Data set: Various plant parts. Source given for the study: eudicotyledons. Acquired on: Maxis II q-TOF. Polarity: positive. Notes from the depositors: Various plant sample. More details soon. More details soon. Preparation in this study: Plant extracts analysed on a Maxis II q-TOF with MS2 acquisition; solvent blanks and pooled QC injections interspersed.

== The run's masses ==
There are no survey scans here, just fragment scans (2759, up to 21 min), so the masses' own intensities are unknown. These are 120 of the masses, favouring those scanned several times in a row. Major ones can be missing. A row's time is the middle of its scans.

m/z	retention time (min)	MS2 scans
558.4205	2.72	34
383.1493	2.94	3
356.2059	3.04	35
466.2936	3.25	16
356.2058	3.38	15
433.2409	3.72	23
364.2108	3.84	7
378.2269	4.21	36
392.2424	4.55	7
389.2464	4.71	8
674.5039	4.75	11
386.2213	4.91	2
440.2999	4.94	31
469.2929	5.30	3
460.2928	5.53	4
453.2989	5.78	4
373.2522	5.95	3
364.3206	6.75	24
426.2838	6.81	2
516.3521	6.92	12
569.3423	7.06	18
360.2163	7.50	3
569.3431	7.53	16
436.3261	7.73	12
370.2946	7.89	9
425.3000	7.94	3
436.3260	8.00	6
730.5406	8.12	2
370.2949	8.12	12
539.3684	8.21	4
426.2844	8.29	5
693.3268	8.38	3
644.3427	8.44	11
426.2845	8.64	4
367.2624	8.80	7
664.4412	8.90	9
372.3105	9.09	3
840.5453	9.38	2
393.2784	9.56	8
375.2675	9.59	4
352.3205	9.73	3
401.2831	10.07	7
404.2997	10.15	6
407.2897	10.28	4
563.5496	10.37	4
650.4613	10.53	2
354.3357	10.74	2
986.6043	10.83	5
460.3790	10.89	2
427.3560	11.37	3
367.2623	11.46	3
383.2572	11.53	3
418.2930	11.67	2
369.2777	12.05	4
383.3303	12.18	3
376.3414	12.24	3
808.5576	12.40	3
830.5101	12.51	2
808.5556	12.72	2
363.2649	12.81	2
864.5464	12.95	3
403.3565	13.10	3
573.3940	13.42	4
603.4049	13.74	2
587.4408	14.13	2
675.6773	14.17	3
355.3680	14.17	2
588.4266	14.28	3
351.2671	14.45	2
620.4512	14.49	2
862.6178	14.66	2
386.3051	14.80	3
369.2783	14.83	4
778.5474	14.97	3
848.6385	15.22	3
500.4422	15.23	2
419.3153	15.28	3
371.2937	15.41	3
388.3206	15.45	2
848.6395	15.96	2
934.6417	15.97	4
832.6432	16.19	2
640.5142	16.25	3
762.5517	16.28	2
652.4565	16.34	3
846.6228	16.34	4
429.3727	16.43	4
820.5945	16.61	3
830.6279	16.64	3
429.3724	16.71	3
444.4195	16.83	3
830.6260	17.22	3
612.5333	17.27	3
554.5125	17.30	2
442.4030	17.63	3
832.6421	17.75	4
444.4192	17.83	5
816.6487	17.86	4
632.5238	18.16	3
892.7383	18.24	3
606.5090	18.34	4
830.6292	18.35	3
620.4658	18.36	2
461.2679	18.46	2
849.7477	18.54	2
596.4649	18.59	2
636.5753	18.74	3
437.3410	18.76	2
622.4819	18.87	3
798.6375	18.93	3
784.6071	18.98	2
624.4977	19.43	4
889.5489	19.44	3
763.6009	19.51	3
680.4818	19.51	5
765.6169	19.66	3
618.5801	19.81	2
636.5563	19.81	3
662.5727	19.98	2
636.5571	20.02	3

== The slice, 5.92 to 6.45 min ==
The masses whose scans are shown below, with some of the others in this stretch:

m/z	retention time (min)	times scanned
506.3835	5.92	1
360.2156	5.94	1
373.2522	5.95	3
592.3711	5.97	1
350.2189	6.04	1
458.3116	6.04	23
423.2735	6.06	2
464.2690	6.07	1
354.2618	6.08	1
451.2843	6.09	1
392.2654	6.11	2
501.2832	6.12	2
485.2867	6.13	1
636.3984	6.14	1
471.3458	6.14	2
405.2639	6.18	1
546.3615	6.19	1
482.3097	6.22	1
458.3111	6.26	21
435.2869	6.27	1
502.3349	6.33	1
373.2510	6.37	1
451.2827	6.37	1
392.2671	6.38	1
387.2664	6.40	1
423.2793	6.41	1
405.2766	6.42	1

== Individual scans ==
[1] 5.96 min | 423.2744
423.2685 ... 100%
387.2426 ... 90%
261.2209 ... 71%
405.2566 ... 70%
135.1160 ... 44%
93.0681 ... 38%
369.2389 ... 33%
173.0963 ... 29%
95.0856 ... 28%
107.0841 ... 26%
Neutral losses: C6H10O5 to 261.2209. Low-mass fragments fit 95.0856 C7H11+.

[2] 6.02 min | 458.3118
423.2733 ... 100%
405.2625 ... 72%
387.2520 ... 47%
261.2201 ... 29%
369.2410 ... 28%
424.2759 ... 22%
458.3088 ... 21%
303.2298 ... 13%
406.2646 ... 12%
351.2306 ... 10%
Likely formula C24H40O7 ([M+NH4]+, ion C24H44NO7+).
Assigned peaks: 261.2201 = C18H29O+; 369.2410 = C24H33O3+; 387.2520 = C24H35O4+; 405.2625 = C24H37O5+ (loss of 2 H2O + NH3); 423.2733 = C24H39O6+ (loss of H2O + NH3); 458.3088 = precursor

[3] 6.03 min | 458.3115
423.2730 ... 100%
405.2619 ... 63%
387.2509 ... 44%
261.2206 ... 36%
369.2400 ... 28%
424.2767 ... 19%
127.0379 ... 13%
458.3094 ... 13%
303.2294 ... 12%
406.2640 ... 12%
Likely formula C24H40O7 ([M+NH4]+, ion C24H44NO7+).
Assigned peaks: 127.0379 = C6H7O3+; 261.2206 = C18H29O+; 369.2400 = C24H33O3+; 387.2509 = C24H35O4+; 405.2619 = C24H37O5+ (loss of 2 H2O + NH3); 423.2730 = C24H39O6+ (loss of H2O + NH3); 458.3094 = precursor

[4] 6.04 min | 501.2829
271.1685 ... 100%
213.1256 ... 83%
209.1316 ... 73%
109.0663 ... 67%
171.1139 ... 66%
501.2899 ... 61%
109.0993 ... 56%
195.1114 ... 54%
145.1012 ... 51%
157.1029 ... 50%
Low-mass fragments fit 145.1012 C11H13+.

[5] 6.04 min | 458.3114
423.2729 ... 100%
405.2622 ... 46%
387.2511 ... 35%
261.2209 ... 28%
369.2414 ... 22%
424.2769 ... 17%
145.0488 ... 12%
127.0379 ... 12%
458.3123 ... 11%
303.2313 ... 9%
Likely formula C24H40O7 ([M+NH4]+, ion C24H44NO7+).
Assigned peaks: 127.0379 = C6H7O3+; 145.0488 = C6H9O4+; 261.2209 = C18H29O+; 369.2414 = C24H33O3+; 387.2511 = C24H35O4+; 405.2622 = C24H37O5+ (loss of 2 H2O + NH3); 423.2729 = C24H39O6+ (loss of H2O + NH3); 458.3123 = precursor

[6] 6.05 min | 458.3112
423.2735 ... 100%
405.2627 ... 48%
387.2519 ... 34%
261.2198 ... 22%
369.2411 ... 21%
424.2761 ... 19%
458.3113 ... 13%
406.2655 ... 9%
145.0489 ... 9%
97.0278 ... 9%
Likely formula C24H40O7 ([M+NH4]+, ion C24H44NO7+).
Assigned peaks: 97.0278 = C5H5O2+; 145.0489 = C6H9O4+; 261.2198 = C18H29O+; 369.2411 = C24H33O3+; 387.2519 = C24H35O4+; 405.2627 = C24H37O5+ (loss of 2 H2O + NH3); 423.2735 = C24H39O6+ (loss of H2O + NH3); 458.3113 = precursor

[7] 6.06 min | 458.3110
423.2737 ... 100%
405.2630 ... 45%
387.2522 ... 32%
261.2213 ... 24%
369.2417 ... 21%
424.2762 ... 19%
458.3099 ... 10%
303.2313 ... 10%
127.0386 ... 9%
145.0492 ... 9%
Likely formula C24H40O7 ([M+NH4]+, ion C24H44NO7+).
Assigned peaks: 127.0386 = C6H7O3+; 145.0492 = C6H9O4+; 261.2213 = C18H29O+; 369.2417 = C24H33O3+; 387.2522 = C24H35O4+; 405.2630 = C24H37O5+ (loss of 2 H2O + NH3); 423.2737 = C24H39O6+ (loss of H2O + NH3); 458.3099 = precursor

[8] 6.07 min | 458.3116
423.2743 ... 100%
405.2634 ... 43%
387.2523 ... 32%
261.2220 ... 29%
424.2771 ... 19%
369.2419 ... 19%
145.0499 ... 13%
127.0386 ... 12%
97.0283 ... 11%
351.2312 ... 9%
Likely formula C24H40O7 ([M+NH4]+, ion C24H44NO7+).
Assigned peaks: 97.0283 = C5H5O2+; 127.0386 = C6H7O3+; 145.0499 = C6H9O4+; 369.2419 = C24H33O3+; 387.2523 = C24H35O4+; 405.2634 = C24H37O5+ (loss of 2 H2O + NH3); 423.2743 = C24H39O6+ (loss of H2O + NH3)

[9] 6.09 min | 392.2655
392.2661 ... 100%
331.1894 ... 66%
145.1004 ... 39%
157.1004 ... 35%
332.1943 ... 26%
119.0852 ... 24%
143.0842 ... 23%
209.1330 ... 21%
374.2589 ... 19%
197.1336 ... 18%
Low-mass fragments fit 157.1004 C12H13+, 145.1004 C11H13+, 119.0852 C9H11+.

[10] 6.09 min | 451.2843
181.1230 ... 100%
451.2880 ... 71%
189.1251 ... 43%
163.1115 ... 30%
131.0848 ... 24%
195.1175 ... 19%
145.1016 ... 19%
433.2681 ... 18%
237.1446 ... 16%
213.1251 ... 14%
Low-mass fragments fit 163.1115 C11H15O+, 131.0848 C10H11+.

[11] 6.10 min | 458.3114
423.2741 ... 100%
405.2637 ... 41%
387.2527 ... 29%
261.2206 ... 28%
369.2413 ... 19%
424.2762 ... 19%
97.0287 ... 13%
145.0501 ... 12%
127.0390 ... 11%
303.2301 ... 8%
Likely formula C24H40O7 ([M+NH4]+, ion C24H44NO7+).
Assigned peaks: 97.0287 = C5H5O2+; 127.0390 = C6H7O3+; 261.2206 = C18H29O+; 369.2413 = C24H33O3+; 387.2527 = C24H35O4+; 405.2637 = C24H37O5+ (loss of 2 H2O + NH3); 423.2741 = C24H39O6+ (loss of H2O + NH3)

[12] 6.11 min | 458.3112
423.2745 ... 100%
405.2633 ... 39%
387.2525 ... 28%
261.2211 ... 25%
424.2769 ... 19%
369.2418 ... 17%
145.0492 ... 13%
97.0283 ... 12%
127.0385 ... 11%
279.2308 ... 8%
Likely formula C24H40O7 ([M+NH4]+, ion C24H44NO7+).
Assigned peaks: 97.0283 = C5H5O2+; 127.0385 = C6H7O3+; 145.0492 = C6H9O4+; 261.2211 = C18H29O+; 279.2308 = C18H31O2+; 369.2418 = C24H33O3+; 387.2525 = C24H35O4+; 405.2633 = C24H37O5+ (loss of 2 H2O + NH3); 423.2745 = C24H39O6+ (loss of H2O + NH3)

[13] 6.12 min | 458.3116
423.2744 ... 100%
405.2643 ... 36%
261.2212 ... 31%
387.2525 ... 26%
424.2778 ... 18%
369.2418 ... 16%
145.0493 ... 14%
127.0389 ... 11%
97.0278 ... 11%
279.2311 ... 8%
Likely formula C24H40O7 ([M+NH4]+, ion C24H44NO7+).
Assigned peaks: 97.0278 = C5H5O2+; 127.0389 = C6H7O3+; 145.0493 = C6H9O4+; 261.2212 = C18H29O+; 279.2311 = C18H31O2+; 369.2418 = C24H33O3+; 387.2525 = C24H35O4+; 423.2744 = C24H39O6+ (loss of H2O + NH3)

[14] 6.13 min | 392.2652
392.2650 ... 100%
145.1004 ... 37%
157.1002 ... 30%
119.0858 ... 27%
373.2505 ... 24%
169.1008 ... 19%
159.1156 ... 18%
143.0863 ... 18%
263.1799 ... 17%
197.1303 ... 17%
Low-mass fragments fit 169.1008 C13H13+, 159.1156 C12H15+, 157.1002 C12H13+, 145.1004 C11H13+, 119.0858 C9H11+.

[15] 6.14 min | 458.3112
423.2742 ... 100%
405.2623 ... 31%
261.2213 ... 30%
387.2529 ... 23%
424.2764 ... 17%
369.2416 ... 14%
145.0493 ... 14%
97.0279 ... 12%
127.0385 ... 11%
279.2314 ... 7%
Likely formula C24H40O7 ([M+NH4]+, ion C24H44NO7+).
Assigned peaks: 97.0279 = C5H5O2+; 127.0385 = C6H7O3+; 145.0493 = C6H9O4+; 261.2213 = C18H29O+; 279.2314 = C18H31O2+; 369.2416 = C24H33O3+; 387.2529 = C24H35O4+; 405.2623 = C24H37O5+ (loss of 2 H2O + NH3); 423.2742 = C24H39O6+ (loss of H2O + NH3)

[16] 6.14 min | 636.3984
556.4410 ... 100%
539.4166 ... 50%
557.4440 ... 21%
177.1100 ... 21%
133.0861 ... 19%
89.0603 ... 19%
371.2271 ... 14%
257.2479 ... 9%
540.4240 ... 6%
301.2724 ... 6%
Best ion formula, uncertain: C28H62NO12S+.

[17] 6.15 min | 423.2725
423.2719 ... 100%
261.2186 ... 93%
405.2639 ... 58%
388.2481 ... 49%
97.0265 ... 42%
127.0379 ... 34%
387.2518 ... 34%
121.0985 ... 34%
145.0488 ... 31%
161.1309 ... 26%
Best ion formula, uncertain: C24H39O6+.
Assigned peaks: 127.0379 = C6H7O3+; 145.0488 = C6H9O4+; 387.2518 = C24H35O4+ (loss of 2 H2O); 405.2639 = C24H37O5+ (loss of H2O); 423.2719 = precursor

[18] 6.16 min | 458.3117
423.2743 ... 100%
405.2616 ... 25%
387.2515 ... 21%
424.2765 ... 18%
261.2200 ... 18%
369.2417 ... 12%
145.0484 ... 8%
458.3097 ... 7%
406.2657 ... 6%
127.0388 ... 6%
Likely formula C24H40O7 ([M+NH4]+, ion C24H44NO7+).
Assigned peaks: 127.0388 = C6H7O3+; 145.0484 = C6H9O4+; 261.2200 = C18H29O+; 369.2417 = C24H33O3+; 387.2515 = C24H35O4+; 405.2616 = C24H37O5+ (loss of 2 H2O + NH3); 423.2743 = C24H39O6+ (loss of H2O + NH3); 458.3097 = precursor

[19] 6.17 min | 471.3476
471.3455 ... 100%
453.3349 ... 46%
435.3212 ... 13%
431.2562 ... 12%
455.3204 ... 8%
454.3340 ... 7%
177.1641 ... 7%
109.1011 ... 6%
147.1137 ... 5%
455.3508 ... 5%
Best ion formula, uncertain: C30H47O4+.
Assigned peaks: 109.1011 = C8H13+; 177.1641 = C13H21+; 453.3349 = C30H45O3+ (loss of H2O); 471.3455 = precursor

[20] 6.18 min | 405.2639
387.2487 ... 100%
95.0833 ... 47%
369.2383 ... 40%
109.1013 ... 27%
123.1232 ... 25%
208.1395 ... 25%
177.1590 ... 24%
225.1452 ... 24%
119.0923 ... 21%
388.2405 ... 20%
Low-mass fragments fit 109.1013 C8H13+.

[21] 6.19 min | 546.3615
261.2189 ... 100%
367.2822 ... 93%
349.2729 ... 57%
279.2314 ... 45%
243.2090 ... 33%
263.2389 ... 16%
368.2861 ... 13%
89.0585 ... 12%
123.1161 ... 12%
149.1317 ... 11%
Best ion formula, uncertain: C28H52NO9+.
Assigned peaks: 89.0585 = C4H9O2+; 243.2090 = C18H27+; 279.2314 = C18H31O2+; 349.2729 = C22H37O3+; 367.2822 = C22H39O4+

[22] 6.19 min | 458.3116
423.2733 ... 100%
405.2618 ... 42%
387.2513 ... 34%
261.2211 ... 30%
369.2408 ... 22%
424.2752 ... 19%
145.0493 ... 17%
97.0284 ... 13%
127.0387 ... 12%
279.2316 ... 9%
Likely formula C24H40O7 ([M+NH4]+, ion C24H44NO7+).
Assigned peaks: 97.0284 = C5H5O2+; 127.0387 = C6H7O3+; 145.0493 = C6H9O4+; 261.2211 = C18H29O+; 279.2316 = C18H31O2+; 369.2408 = C24H33O3+; 387.2513 = C24H35O4+; 405.2618 = C24H37O5+ (loss of 2 H2O + NH3); 423.2733 = C24H39O6+ (loss of H2O + NH3)

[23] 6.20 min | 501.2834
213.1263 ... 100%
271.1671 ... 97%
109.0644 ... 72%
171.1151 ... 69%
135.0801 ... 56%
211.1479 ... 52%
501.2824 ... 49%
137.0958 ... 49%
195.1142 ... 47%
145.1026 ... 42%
Best ion formula, uncertain: C29H41O7+.
Assigned peaks: 109.0644 = C7H9O+; 135.0801 = C9H11O+; 137.0958 = C9H13O+; 211.1479 = C16H19+; 213.1263 = C15H17O+; 271.1671 = C18H23O2+; 501.2824 = precursor

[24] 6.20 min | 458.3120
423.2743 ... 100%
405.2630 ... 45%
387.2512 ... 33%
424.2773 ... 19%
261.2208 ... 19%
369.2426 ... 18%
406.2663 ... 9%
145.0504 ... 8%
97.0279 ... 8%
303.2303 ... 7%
Likely formula C24H40O7 ([M+NH4]+, ion C24H44NO7+).
Assigned peaks: 97.0279 = C5H5O2+; 261.2208 = C18H29O+; 369.2426 = C24H33O3+; 387.2512 = C24H35O4+; 405.2630 = C24H37O5+ (loss of 2 H2O + NH3); 423.2743 = C24H39O6+ (loss of H2O + NH3)

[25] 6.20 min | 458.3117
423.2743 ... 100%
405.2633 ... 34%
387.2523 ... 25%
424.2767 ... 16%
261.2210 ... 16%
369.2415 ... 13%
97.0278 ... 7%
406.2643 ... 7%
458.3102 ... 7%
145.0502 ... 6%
Likely formula C24H40O7 ([M+NH4]+, ion C24H44NO7+).
Assigned peaks: 97.0278 = C5H5O2+; 261.2210 = C18H29O+; 369.2415 = C24H33O3+; 387.2523 = C24H35O4+; 405.2633 = C24H37O5+ (loss of 2 H2O + NH3); 423.2743 = C24H39O6+ (loss of H2O + NH3); 458.3102 = precursor

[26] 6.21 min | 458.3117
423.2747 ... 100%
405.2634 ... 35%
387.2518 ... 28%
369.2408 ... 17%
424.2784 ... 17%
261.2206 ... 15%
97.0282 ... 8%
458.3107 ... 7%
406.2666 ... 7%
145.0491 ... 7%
Likely formula C24H40O7 ([M+NH4]+, ion C24H44NO7+).

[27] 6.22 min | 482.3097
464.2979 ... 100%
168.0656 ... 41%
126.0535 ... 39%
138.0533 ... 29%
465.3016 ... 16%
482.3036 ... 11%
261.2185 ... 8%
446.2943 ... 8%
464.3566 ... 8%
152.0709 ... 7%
Neutral losses: H2O to 464.2979. Low-mass fragments fit 168.0656 C8H10NO3+.

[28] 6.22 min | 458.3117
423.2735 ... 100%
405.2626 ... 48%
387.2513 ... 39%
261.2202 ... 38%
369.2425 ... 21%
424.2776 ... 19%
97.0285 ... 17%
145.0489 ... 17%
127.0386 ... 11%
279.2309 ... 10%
Likely formula C24H40O7 ([M+NH4]+, ion C24H44NO7+).
Assigned peaks: 97.0285 = C5H5O2+; 127.0386 = C6H7O3+; 145.0489 = C6H9O4+; 261.2202 = C18H29O+; 279.2309 = C18H31O2+; 369.2425 = C24H33O3+; 387.2513 = C24H35O4+; 405.2626 = C24H37O5+ (loss of 2 H2O + NH3); 423.2735 = C24H39O6+ (loss of H2O + NH3)

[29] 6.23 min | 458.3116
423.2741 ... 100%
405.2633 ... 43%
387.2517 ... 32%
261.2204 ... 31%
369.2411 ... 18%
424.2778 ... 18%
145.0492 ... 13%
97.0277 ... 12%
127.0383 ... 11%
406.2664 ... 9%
Likely formula C24H40O7 ([M+NH4]+, ion C24H44NO7+).
Assigned peaks: 97.0277 = C5H5O2+; 127.0383 = C6H7O3+; 145.0492 = C6H9O4+; 261.2204 = C18H29O+; 369.2411 = C24H33O3+; 387.2517 = C24H35O4+; 405.2633 = C24H37O5+ (loss of 2 H2O + NH3); 423.2741 = C24H39O6+ (loss of H2O + NH3)

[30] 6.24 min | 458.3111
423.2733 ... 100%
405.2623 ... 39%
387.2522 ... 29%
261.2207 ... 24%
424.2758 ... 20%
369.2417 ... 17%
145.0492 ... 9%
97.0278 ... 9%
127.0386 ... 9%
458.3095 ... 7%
Likely formula C24H40O7 ([M+NH4]+, ion C24H44NO7+).
Assigned peaks: 97.0278 = C5H5O2+; 127.0386 = C6H7O3+; 145.0492 = C6H9O4+; 261.2207 = C18H29O+; 369.2417 = C24H33O3+; 387.2522 = C24H35O4+; 405.2623 = C24H37O5+ (loss of 2 H2O + NH3); 423.2733 = C24H39O6+ (loss of H2O + NH3); 458.3095 = precursor

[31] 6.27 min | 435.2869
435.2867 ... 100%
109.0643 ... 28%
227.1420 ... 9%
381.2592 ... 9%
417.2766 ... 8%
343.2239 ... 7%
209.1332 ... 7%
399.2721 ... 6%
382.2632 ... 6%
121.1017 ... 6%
Neutral losses: H2O to 417.2766. Low-mass fragments fit 109.0643 C7H9O+.

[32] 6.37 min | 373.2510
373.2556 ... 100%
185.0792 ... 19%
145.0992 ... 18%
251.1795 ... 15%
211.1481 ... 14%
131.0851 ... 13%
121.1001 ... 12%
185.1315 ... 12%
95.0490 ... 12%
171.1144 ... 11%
Low-mass fragments fit 131.0851 C10H11+, 95.0490 C6H7O+.

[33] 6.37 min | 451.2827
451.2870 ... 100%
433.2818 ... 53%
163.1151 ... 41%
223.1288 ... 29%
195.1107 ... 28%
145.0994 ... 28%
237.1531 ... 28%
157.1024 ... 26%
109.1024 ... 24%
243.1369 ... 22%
Unknown.

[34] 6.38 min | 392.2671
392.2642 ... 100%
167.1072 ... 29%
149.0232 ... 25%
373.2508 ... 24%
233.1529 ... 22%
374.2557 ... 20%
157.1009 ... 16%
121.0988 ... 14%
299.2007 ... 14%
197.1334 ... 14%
Neutral losses: H2O to 374.2557. Low-mass fragments fit 157.1009 C12H13+.

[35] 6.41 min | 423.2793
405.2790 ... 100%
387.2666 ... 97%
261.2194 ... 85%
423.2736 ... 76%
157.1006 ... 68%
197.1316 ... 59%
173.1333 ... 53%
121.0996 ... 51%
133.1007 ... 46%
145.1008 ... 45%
Low-mass fragments fit 157.1006 C12H13+, 145.1008 C11H13+.

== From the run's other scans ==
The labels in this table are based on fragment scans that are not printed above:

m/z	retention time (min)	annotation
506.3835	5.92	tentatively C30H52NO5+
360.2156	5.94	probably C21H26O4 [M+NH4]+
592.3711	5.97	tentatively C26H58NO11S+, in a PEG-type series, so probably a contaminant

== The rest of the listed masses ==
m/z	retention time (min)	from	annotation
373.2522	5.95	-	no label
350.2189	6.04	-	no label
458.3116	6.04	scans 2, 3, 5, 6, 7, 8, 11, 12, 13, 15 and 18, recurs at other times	probably C24H40O7 [M+NH4]+ (perhaps background, or a peak's tail)
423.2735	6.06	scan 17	tentatively C24H39O6+
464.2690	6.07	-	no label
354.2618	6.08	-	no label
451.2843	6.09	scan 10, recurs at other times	no label (perhaps background, or a peak's tail)
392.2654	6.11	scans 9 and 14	no label
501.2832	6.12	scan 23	tentatively C29H41O7+
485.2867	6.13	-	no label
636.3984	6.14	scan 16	tentatively C28H62NO12S+, in a PEG-type series, so probably a contaminant
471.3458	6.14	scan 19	tentatively C30H47O4+
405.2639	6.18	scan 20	no label
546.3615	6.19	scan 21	tentatively C28H52NO9+
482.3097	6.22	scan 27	no label
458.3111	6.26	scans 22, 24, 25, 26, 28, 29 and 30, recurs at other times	probably C24H40O7 [M+NH4]+ (perhaps background, or a peak's tail)
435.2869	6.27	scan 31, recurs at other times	no label (perhaps background, or a peak's tail)
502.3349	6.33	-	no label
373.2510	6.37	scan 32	no label
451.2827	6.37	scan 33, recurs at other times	no label (perhaps background, or a peak's tail)
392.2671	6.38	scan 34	no label
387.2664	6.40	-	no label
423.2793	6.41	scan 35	no label
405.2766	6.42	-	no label